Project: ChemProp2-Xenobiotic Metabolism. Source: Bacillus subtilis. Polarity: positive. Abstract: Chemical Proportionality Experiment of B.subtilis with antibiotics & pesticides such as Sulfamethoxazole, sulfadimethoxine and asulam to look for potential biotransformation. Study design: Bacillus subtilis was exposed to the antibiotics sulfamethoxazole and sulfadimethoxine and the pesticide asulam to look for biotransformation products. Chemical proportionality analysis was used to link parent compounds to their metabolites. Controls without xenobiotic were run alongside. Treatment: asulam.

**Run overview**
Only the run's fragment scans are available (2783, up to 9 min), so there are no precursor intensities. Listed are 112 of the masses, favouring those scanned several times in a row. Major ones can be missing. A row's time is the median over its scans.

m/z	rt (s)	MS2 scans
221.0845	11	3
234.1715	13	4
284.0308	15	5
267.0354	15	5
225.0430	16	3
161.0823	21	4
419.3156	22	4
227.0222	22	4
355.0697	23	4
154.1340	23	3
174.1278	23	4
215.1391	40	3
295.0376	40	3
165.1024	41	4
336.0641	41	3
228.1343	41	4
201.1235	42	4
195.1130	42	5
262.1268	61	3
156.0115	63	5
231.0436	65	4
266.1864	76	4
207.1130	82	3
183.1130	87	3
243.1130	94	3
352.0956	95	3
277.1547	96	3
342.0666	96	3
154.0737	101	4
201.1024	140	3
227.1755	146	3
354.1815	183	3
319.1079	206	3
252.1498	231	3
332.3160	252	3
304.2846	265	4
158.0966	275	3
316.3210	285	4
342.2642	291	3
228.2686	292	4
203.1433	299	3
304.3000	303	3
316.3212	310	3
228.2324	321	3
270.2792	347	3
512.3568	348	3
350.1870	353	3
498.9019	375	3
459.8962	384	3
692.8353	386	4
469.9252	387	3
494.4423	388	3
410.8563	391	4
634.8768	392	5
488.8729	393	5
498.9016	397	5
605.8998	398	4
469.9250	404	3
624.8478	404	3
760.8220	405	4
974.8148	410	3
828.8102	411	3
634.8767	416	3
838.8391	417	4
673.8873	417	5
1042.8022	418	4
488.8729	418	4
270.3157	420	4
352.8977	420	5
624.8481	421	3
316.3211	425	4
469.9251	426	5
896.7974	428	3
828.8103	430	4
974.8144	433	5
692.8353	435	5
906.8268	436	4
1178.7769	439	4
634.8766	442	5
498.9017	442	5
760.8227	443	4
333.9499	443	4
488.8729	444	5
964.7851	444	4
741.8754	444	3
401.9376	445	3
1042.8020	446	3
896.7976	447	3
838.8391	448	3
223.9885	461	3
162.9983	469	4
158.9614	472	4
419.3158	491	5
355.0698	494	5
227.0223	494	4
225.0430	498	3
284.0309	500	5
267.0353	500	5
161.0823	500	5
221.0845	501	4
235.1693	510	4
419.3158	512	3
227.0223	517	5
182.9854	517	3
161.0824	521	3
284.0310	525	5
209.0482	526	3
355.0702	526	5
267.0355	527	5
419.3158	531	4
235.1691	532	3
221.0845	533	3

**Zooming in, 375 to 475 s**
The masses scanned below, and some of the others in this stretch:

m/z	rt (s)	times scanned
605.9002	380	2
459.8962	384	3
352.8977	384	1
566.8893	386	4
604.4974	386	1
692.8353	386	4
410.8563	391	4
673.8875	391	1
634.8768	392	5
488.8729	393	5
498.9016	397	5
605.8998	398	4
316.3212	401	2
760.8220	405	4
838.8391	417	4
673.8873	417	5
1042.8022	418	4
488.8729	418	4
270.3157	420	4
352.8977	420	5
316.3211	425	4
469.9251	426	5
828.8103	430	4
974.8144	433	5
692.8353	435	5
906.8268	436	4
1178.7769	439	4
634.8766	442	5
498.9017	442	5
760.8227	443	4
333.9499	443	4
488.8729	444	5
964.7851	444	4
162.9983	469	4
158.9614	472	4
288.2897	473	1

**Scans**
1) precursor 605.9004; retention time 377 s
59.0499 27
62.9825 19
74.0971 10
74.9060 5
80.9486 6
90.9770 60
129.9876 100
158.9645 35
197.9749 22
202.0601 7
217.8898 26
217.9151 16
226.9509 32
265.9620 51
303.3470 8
Likely inorganic or metal-containing ion. (p = 0.80)

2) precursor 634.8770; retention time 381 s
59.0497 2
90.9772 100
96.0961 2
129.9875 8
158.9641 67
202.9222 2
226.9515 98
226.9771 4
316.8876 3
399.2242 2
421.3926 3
Likely salt cluster ion. (p = 0.80)

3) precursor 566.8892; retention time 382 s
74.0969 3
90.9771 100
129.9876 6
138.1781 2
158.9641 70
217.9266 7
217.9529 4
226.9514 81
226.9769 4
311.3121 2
Likely salt cluster ion. (p = 0.80)

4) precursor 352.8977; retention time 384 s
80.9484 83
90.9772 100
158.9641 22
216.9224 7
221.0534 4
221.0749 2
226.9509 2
Likely inorganic or metal-containing ion. (p = 0.80)

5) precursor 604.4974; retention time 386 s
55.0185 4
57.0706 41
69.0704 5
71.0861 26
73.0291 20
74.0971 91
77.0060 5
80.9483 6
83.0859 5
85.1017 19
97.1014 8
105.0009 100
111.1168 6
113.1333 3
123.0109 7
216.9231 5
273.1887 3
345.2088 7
Tentative composition C34H70NO5S+. (p = 0.64).
Peaks: 57.0706 C4H9+ | 69.0704 C5H9+ | 71.0861 C5H11+ | 73.0291 C3H5O2+ | 77.0060 C2H5OS+ | 83.0859 C6H11+ | 85.1017 C6H13+ | 97.1014 C7H13+ | 105.0009 C3H5O2S+ | 111.1168 C8H15+ | 123.0109 C3H7O3S+

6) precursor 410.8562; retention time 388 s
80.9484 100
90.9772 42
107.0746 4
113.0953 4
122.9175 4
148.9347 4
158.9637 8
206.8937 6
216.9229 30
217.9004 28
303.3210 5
Likely inorganic or metal-containing ion. (p = 0.80)

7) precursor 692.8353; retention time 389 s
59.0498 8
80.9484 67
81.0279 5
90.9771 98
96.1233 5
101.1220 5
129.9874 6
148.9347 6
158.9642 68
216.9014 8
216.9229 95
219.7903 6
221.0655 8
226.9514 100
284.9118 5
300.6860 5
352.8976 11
Likely inorganic or metal-containing ion. (p = 0.80)

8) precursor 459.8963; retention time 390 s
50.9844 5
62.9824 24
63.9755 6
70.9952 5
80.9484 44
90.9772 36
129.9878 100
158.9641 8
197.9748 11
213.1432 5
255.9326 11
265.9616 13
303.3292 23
Likely inorganic or metal-containing ion. (p = 0.80)

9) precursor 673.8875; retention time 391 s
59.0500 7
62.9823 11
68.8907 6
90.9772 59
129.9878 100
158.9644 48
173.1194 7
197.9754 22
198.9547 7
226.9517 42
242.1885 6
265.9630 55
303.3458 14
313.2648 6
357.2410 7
Likely inorganic or metal-containing ion. (p = 0.80)

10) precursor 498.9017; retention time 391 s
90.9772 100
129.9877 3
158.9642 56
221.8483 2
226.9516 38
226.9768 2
Likely salt cluster ion. (p = 0.96)

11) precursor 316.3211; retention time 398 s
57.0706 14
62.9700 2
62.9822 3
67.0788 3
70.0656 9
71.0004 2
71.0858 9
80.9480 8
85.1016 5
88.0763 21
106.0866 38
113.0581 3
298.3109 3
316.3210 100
Ion formula C19H42NO2+; adduct and structure open. (p = 1.00).
Peaks: 57.0706 C4H9+ | 71.0858 C5H11+ | 85.1016 C6H13+ | 298.3109 C19H40NO+ (loss of H2O) | 316.3210 precursor

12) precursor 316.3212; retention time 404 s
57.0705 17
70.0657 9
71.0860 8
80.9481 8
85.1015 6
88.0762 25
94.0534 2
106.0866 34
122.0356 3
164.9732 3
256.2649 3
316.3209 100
Ion formula C19H42NO2+; adduct and structure open. (p = 1.00).
Peaks: 57.0705 C4H9+ | 71.0860 C5H11+ | 85.1015 C6H13+ | 256.2649 C16H34NO+ (loss of C3H8O) | 316.3209 precursor

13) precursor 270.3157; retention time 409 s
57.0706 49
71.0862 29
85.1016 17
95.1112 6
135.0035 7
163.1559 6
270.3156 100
Ion formula C18H40N+; adduct and structure open. (p = 1.00). Likely class: Organonitrogen compounds.
Peaks: 57.0706 C4H9+ | 71.0862 C5H11+ | 85.1016 C6H13+ | 270.3156 precursor

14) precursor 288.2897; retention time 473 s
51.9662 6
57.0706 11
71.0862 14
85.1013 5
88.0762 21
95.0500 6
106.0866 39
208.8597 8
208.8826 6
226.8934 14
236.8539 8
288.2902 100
Ion formula C17H38NO2+; adduct and structure open. (p = 0.98).
Peaks: 57.0706 C4H9+ | 71.0862 C5H11+ | 85.1013 C6H13+ | 288.2902 precursor

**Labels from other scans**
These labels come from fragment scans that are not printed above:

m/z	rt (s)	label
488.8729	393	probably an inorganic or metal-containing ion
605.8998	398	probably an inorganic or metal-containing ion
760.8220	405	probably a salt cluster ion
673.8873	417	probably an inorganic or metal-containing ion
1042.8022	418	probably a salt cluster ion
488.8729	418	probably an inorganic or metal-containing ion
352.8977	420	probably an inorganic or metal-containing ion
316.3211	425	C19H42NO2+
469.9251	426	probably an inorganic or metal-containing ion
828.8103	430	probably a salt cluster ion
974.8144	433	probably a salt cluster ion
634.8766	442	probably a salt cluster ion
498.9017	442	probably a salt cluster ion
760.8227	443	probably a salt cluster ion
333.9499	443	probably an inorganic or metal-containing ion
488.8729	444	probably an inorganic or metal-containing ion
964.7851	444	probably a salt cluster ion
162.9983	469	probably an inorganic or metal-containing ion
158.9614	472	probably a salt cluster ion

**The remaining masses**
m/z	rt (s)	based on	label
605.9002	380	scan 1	probably an inorganic or metal-containing ion
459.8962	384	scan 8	probably an inorganic or metal-containing ion
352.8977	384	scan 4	probably an inorganic or metal-containing ion
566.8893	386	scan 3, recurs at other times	probably a salt cluster ion (perhaps background, or a peak's tail)
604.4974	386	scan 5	tentatively C34H70NO5S+
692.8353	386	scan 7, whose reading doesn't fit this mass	no label
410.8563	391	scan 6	probably an inorganic or metal-containing ion
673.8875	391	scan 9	probably an inorganic or metal-containing ion
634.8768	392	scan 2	probably a salt cluster ion
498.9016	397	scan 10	probably a salt cluster ion
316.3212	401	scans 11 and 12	C19H42NO2+
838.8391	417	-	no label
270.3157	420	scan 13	C18H40N+
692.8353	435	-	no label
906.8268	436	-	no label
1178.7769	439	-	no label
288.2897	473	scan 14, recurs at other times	C17H38NO2+ (perhaps background, or a peak's tail)